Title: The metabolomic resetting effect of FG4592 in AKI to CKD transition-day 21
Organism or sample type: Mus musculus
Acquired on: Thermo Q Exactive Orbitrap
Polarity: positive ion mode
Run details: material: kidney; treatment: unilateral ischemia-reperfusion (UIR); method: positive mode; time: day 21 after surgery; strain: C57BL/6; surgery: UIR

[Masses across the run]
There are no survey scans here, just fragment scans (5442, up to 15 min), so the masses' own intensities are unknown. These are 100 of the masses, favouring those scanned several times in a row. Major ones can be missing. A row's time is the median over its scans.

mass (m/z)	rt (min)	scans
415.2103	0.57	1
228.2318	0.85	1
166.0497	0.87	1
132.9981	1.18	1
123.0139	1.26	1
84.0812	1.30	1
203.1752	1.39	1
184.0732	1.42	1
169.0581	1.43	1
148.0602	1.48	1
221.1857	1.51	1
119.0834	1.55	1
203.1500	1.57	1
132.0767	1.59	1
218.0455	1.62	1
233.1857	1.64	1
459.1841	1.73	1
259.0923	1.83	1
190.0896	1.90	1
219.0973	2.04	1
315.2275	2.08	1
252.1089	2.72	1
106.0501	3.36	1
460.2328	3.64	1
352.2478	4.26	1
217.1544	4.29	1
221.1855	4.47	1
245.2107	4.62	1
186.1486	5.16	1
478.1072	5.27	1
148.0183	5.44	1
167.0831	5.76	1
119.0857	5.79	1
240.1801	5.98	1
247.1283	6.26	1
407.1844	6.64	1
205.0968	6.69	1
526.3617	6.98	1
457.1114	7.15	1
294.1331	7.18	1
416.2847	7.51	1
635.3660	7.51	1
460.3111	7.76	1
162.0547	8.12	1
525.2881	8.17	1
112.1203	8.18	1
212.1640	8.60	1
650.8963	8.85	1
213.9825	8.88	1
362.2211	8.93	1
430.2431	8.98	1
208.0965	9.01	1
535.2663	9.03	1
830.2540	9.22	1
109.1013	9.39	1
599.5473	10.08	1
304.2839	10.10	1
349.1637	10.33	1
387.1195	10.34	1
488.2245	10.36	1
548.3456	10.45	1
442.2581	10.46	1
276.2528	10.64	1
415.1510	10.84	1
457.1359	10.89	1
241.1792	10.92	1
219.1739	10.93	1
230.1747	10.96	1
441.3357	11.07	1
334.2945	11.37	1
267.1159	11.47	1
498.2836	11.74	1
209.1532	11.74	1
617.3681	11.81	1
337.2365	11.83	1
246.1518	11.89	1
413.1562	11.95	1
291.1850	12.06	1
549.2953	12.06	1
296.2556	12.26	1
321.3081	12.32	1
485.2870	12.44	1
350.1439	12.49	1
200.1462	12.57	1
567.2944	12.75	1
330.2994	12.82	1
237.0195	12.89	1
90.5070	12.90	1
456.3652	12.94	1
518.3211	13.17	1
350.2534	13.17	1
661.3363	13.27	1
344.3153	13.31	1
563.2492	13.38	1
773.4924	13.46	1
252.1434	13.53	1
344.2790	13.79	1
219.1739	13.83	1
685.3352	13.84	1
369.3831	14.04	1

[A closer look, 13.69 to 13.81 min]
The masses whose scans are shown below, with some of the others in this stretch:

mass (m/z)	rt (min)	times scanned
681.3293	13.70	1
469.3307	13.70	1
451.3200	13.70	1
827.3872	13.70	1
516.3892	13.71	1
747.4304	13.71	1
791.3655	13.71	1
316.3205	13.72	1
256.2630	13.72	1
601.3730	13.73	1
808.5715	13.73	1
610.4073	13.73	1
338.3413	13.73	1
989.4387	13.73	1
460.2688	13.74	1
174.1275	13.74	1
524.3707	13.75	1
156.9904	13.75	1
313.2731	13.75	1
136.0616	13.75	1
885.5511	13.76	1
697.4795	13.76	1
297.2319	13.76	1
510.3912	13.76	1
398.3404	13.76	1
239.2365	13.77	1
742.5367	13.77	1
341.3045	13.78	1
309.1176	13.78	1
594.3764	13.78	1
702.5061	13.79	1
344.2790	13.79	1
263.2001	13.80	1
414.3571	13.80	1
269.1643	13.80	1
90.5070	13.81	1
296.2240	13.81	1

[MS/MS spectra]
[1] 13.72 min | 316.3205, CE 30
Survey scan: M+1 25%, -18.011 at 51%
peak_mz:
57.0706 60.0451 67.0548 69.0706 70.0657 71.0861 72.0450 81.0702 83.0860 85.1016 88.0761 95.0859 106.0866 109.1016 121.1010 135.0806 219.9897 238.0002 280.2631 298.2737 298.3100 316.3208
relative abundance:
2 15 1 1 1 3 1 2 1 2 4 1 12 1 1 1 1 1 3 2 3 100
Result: Composition C19H42NO2+; not identified further. (p = 0.99).
Assigned peaks:
  57.0706 = C4H9+
  60.0451 = C2H6NO+
  69.0706 = C5H9+
  70.0657 = C4H8N+
  71.0861 = C5H11+
  81.0702 = C6H9+
  85.1016 = C6H13+
  88.0761 = C4H10NO+
  95.0859 = C7H11+
  106.0866 = C4H12NO2+
  109.1016 = C8H13+
  316.3208 = C19H42NO2+ (precursor)
Candidates for C19H41NO2 [M+H]+, with the chance of each:
  2-[2-hydroxyethyl(pentadecyl)amino]ethanol, CCCCCCCCCCCCCCCN(CCO)CCO 0.45
  other 0.55

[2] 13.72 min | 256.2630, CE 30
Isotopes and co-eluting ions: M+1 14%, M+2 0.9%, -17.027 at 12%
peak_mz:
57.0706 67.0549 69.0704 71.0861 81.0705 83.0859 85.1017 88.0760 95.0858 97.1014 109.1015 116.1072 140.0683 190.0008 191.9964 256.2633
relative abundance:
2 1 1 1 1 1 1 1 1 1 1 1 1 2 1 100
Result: Composition C16H34NO+; not identified further. (p = 1.00).
Assigned peaks:
  57.0706 = C4H9+
  67.0549 = C5H7+
  69.0704 = C5H9+
  71.0861 = C5H11+
  81.0705 = C6H9+
  83.0859 = C6H11+
  85.1017 = C6H13+
  88.0760 = C4H10NO+
  95.0858 = C7H11+
  97.1014 = C7H13+
  109.1015 = C8H13+
  116.1072 = C6H14NO+
  256.2633 = C16H34NO+ (precursor)

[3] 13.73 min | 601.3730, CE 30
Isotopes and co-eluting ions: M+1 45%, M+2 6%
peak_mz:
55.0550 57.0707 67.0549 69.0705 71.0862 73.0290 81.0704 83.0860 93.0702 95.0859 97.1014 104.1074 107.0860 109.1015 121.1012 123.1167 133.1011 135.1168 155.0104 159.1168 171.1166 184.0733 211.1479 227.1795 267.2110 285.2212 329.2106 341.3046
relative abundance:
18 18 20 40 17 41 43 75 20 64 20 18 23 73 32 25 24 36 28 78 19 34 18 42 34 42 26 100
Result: Best formula C35H52O8 as [M+H]+; not identified further.
Assigned peaks:
  55.0550 = C4H7+
  57.0707 = C4H9+
  67.0549 = C5H7+
  69.0705 = C5H9+
  71.0862 = C5H11+
  73.0290 = C3H5O2+
  81.0704 = C6H9+
  83.0860 = C6H11+
  93.0702 = C7H9+
  95.0859 = C7H11+
  97.1014 = C7H13+
  107.0860 = C8H11+
  109.1015 = C8H13+
  121.1012 = C9H13+
  123.1167 = C9H15+
  133.1011 = C10H13+
  135.1168 = C10H15+
  159.1168 = C12H15+
  171.1166 = C13H15+
  211.1479 = C16H19+
  227.1795 = C17H23+
  267.2110 = C20H27+
  285.2212 = C20H29O+
  341.3046 = C21H41O3+

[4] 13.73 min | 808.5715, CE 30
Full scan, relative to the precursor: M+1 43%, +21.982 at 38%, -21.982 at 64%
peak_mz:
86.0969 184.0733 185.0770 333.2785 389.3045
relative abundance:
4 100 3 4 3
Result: Likely formula C42H82NO11P ([M+H]+, ion C42H83NO11P+). (p = 0.88).
Assigned peaks:
  86.0969 = C5H12N+
  184.0733 = C5H15NO4P+
  333.2785 = C22H37O2+

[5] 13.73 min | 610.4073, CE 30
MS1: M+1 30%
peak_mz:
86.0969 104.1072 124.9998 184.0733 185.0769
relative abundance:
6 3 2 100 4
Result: Probably LPC 22:1;O2 or its isomer PC O-22:1;O2, C30H60NO9P, as [M+H]+. (p = 0.84).
Assigned peaks:
  86.0969 = C5H12N+
  184.0733 = C5H15NO4P+

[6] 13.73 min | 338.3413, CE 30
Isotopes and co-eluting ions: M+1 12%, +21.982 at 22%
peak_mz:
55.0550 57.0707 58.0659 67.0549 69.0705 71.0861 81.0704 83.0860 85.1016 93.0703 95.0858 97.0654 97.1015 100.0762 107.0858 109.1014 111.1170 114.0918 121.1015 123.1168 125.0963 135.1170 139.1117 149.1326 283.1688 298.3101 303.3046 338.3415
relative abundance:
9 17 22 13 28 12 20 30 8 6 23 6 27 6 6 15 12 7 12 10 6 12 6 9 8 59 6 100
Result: Probably FA 22:1 amide, C22H43NO, as [M+H]+. (p = 0.82).
Assigned peaks:
  55.0550 = C4H7+
  57.0707 = C4H9+
  58.0659 = C3H8N+
  67.0549 = C5H7+
  69.0705 = C5H9+
  71.0861 = C5H11+
  81.0704 = C6H9+
  83.0860 = C6H11+
  85.1016 = C6H13+
  93.0703 = C7H9+
  95.0858 = C7H11+
  97.0654 = C6H9O+
  97.1015 = C7H13+
  100.0762 = C5H10NO+
  107.0858 = C8H11+
  109.1014 = C8H13+
  111.1170 = C8H15+
  114.0918 = C6H12NO+
  121.1015 = C9H13+
  123.1168 = C9H15+
  125.0963 = C8H13O+
  135.1170 = C10H15+
  139.1117 = C9H15O+
  149.1326 = C11H17+
  298.3101 = C19H40NO+
  303.3046 = C22H39+
  338.3415 = C22H44NO+ (precursor)

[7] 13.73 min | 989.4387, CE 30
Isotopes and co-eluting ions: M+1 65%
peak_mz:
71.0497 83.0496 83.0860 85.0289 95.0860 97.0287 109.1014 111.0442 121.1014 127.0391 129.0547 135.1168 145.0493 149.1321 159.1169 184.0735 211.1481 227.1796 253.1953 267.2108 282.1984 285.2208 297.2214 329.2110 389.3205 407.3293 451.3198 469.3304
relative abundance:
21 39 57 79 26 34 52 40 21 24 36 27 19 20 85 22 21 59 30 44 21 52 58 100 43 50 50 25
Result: Best ion formula, uncertain: C47H73O20S+. (p = 0.54).
Assigned peaks:
  71.0497 = C4H7O+
  83.0496 = C5H7O+
  83.0860 = C6H11+
  85.0289 = C4H5O2+
  95.0860 = C7H11+
  97.0287 = C5H5O2+
  109.1014 = C8H13+
  111.0442 = C6H7O2+
  121.1014 = C9H13+
  127.0391 = C6H7O3+
  129.0547 = C6H9O3+
  135.1168 = C10H15+
  145.0493 = C6H9O4+
  149.1321 = C11H17+
  159.1169 = C12H15+
  211.1481 = C16H19+
  227.1796 = C17H23+
  253.1953 = C19H25+
  267.2108 = C20H27+
  282.1984 = C20H26O+•
  297.2214 = C21H29O+
  329.2110 = C21H29O3+
  389.3205 = C29H41+

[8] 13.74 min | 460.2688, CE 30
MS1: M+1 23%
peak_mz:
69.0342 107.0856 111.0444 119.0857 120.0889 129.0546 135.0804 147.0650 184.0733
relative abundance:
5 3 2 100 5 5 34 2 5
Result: Precursor ion composition C26H38NO6+; no structure assigned.
Assigned peaks:
  69.0342 = C4H5O+
  119.0857 = C9H11+
  129.0546 = C6H9O3+
  135.0804 = C9H11O+

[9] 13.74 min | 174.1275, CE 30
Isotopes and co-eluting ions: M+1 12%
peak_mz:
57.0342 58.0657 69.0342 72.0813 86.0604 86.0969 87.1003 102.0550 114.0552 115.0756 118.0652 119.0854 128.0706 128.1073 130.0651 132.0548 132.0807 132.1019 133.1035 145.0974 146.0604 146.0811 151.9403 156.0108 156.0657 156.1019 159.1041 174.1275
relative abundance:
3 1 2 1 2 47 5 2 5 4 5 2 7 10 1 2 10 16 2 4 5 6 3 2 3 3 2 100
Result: Best ion formula, uncertain: C12H16N+. (p = 0.56).
Assigned peaks:
  86.0969 = C5H12N+
  118.0652 = C8H8N+
  132.0807 = C9H10N+
  174.1275 = C12H16N+ (precursor)
Candidates for C12H15N [M+H]+, with the chance of each:
  3-(2-methylpropyl)-1H-indole, CC(C)Cc1c[nH]c2ccccc12 0.13
  3-butyl-1H-indole, CCCCc1c[nH]c2ccccc12 0.06
  other 0.81

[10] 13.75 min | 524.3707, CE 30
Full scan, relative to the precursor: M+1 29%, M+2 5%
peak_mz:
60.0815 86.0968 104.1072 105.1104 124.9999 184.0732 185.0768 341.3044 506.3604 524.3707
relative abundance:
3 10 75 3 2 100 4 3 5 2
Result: Fragments are those of a lysophosphatidylcholine. Mass fits LPC 18:0, C26H54NO7P, as [M+H]+.
Assigned peaks:
  86.0968 = C5H12N+
  104.1072 = C5H14NO+
  184.0732 = C5H15NO4P+
  506.3604 = C26H53NO6P+
  524.3707 = C26H55NO7P+ (precursor)

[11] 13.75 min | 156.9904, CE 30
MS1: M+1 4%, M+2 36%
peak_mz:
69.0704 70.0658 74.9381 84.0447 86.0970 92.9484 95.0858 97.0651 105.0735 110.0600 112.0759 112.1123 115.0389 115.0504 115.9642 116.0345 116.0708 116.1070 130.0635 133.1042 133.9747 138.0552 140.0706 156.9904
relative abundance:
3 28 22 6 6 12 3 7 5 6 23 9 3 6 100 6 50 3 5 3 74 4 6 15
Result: No confident match or formula.

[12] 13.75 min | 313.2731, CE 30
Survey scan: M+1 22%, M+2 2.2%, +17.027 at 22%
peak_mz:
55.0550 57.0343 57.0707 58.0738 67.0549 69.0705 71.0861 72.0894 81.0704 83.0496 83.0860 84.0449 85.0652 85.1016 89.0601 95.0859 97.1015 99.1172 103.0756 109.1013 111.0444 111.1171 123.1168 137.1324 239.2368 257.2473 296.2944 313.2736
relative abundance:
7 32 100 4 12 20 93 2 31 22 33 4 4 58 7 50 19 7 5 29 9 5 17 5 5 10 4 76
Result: [M+H-H2O]+ of MG 16:0, C19H38O4. (p = 0.91).
Assigned peaks:
  55.0550 = C4H7+
  57.0343 = C3H5O+
  57.0707 = C4H9+
  67.0549 = C5H7+
  69.0705 = C5H9+
  71.0861 = C5H11+
  81.0704 = C6H9+
  83.0496 = C5H7O+
  83.0860 = C6H11+
  85.1016 = C6H13+
  95.0859 = C7H11+
  97.1015 = C7H13+
  99.1172 = C7H15+
  103.0756 = C5H11O2+
  109.1013 = C8H13+
  111.0444 = C6H7O2+
  111.1171 = C8H15+
  123.1168 = C9H15+
  137.1324 = C10H17+
  239.2368 = C16H31O+
  257.2473 = C16H33O2+
  313.2736 = C19H37O3+ (precursor)

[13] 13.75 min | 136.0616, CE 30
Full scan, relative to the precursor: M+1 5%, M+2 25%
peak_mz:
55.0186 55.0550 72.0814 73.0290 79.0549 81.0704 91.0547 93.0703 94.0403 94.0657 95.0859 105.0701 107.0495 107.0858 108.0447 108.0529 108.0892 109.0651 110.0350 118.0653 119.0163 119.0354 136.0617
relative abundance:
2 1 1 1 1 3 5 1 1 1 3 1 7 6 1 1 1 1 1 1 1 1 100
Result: Best ion formula, uncertain: C5H6N5+.

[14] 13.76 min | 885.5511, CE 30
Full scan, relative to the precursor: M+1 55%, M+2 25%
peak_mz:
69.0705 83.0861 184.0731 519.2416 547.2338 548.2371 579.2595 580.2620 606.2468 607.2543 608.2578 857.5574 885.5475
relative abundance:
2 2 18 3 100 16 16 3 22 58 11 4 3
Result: [M+H]+ of C55H72N4O6; a weak lead is Pheophytin-b, C=Cc1c(C)c2cc3nc(c4c5[nH]c(cc6nc(cc1[nH]2)C(C=O)=C6CC)c(C)c5C(=O)C4C(=O)OC)C(CCC(=O)OCC=C(C)CCCC(C)CCCC(C)CCCC(C)C)C3C or something close to it. (p = 0.65). Likely class: Tetrapyrroles and derivatives.
Assigned peaks:
  547.2338 = C33H31N4O4+
  606.2468 = C35H34N4O6+•
  885.5475 = C55H73N4O6+ (precursor)

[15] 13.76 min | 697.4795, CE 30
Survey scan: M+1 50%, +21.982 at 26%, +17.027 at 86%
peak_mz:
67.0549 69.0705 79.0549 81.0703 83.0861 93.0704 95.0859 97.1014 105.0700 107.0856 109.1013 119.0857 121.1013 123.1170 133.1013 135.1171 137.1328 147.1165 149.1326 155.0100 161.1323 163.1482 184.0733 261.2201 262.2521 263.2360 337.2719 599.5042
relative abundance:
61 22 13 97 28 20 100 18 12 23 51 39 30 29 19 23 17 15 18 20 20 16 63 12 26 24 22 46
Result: Precursor loses H3PO4 to 599.5042. Low-mass fragments fit 163.1482 C12H19+, 161.1323 C12H17+, 149.1326 C11H17+, 137.1328 C10H17+, 135.1171 C10H15+, 133.1013 C10H13+, 123.1170 C9H15+, 121.1013 C9H13+, 119.0857 C9H11+, 109.1013 C8H13+, 107.0856 C8H11+, 105.0700 C8H9+, 97.1014 C7H13+, 95.0859 C7H11+, 93.0704 C7H9+, 83.0861 C6H11+, 81.0703 C6H9+, 79.0549 C6H7+, 69.0705 C5H9+, 67.0549 C5H7+.

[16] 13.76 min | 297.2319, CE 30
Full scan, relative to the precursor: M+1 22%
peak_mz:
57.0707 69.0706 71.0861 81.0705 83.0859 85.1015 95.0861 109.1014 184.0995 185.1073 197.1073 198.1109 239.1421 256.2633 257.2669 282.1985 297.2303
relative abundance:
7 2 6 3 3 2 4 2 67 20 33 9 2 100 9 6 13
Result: Likely formula C20H28N2 ([M+H]+, ion C20H29N2+). (p = 0.97). Likely class: Organonitrogen compounds.
Assigned peaks:
  57.0707 = C4H9+
  71.0861 = C5H11+
  184.0995 = C12H12N2+•
  185.1073 = C12H13N2+
  197.1073 = C13H13N2+
  297.2303 = C20H29N2+ (precursor)

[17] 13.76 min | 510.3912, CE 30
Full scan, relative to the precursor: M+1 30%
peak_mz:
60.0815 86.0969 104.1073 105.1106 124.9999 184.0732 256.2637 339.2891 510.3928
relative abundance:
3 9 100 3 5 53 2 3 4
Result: C26H56NO6P, seen as [M+H]+: LPC O-18:0.
Assigned peaks:
  60.0815 = C3H10N+
  86.0969 = C5H12N+
  104.1073 = C5H14NO+
  124.9999 = C2H6O4P+
  184.0732 = C5H15NO4P+
  510.3928 = C26H57NO6P+ (precursor)

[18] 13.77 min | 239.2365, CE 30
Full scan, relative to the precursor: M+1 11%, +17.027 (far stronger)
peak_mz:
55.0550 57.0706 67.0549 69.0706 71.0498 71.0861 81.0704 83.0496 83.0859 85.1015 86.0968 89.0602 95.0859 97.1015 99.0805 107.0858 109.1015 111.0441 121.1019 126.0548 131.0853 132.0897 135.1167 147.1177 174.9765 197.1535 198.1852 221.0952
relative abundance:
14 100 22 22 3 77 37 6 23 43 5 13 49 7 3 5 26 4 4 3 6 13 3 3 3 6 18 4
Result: Composition C16H31O+; not identified further. (p = 1.00). Likely class: Fatty Acyls.
Assigned peaks:
  55.0550 = C4H7+
  57.0706 = C4H9+
  67.0549 = C5H7+
  69.0706 = C5H9+
  71.0861 = C5H11+
  81.0704 = C6H9+
  83.0496 = C5H7O+
  83.0859 = C6H11+
  85.1015 = C6H13+
  95.0859 = C7H11+
  97.1015 = C7H13+
  107.0858 = C8H11+
  109.1015 = C8H13+
  121.1019 = C9H13+

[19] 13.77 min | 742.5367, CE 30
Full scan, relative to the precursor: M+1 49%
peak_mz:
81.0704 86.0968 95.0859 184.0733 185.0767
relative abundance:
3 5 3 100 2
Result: Composition C41H77NO8P+; not identified further. (p = 1.00). Likely class: Glycerophospholipids.
Assigned peaks:
  86.0968 = C5H12N+
  184.0733 = C5H15NO4P+

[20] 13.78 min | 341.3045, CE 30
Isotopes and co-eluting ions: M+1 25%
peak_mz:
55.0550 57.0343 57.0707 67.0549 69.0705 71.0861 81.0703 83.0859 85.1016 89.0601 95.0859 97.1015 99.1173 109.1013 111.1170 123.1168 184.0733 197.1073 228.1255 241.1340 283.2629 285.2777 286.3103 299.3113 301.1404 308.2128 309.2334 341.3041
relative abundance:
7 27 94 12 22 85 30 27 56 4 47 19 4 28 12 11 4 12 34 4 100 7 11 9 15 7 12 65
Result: Composition C21H41O3+; not identified further. (p = 1.00). Likely class: Glycerolipids. Possibly formed in the source.
Assigned peaks:
  55.0550 = C4H7+
  57.0343 = C3H5O+
  57.0707 = C4H9+
  67.0549 = C5H7+
  69.0705 = C5H9+
  71.0861 = C5H11+
  81.0703 = C6H9+
  83.0859 = C6H11+
  85.1016 = C6H13+
  95.0859 = C7H11+
  97.1015 = C7H13+
  99.1173 = C7H15+
  109.1013 = C8H13+
  111.1170 = C8H15+
  123.1168 = C9H15+
  283.2629 = C18H35O2+
  341.3041 = C21H41O3+ (precursor)

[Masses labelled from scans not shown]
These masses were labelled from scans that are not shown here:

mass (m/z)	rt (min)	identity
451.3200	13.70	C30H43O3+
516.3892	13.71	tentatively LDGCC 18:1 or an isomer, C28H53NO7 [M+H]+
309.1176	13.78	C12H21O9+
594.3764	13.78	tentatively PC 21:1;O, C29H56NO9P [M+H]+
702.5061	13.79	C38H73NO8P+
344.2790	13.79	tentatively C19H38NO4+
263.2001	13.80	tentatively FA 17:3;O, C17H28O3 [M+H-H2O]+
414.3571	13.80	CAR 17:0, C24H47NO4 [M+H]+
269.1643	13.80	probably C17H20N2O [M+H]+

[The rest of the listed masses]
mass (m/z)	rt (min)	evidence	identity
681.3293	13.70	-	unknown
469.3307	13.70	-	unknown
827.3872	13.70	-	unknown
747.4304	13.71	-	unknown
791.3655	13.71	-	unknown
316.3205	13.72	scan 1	C19H42NO2+
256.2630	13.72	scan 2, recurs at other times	C16H34NO+ (perhaps background, or a peak's tail)
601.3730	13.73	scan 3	probably C35H52O8 [M+H]+
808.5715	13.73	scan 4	probably C42H82NO11P [M+H]+
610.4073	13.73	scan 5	likely LPC 22:1;O2 or its isomer PC O-22:1;O2, C30H60NO9P [M+H]+
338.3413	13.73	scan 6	likely FA 22:1 amide, C22H43NO [M+H]+, usually a lab contaminant
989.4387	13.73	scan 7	tentatively C47H73O20S+
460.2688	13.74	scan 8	C26H38NO6+
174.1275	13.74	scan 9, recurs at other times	tentatively C12H16N+ (perhaps background, or a peak's tail)
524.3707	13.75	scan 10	LPC 18:0, C26H54NO7P [M+H]+
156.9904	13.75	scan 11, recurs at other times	unknown (perhaps background, or a peak's tail)
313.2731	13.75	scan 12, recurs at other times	MG 16:0, C19H38O4 [M+H-H2O]+ (perhaps background, or a peak's tail)
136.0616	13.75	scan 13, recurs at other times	tentatively C5H6N5+ (perhaps background, or a peak's tail)
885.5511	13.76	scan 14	tentatively Pheophytin-b or an isomer, C55H72N4O6 [M+H]+
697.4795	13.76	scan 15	unknown
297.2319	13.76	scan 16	probably C20H28N2 [M+H]+
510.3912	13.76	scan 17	putatively LPC O-18:0, C26H56NO6P [M+H]+
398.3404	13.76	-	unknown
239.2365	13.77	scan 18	C16H31O+
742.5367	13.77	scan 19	C41H77NO8P+
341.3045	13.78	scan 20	C21H41O3+
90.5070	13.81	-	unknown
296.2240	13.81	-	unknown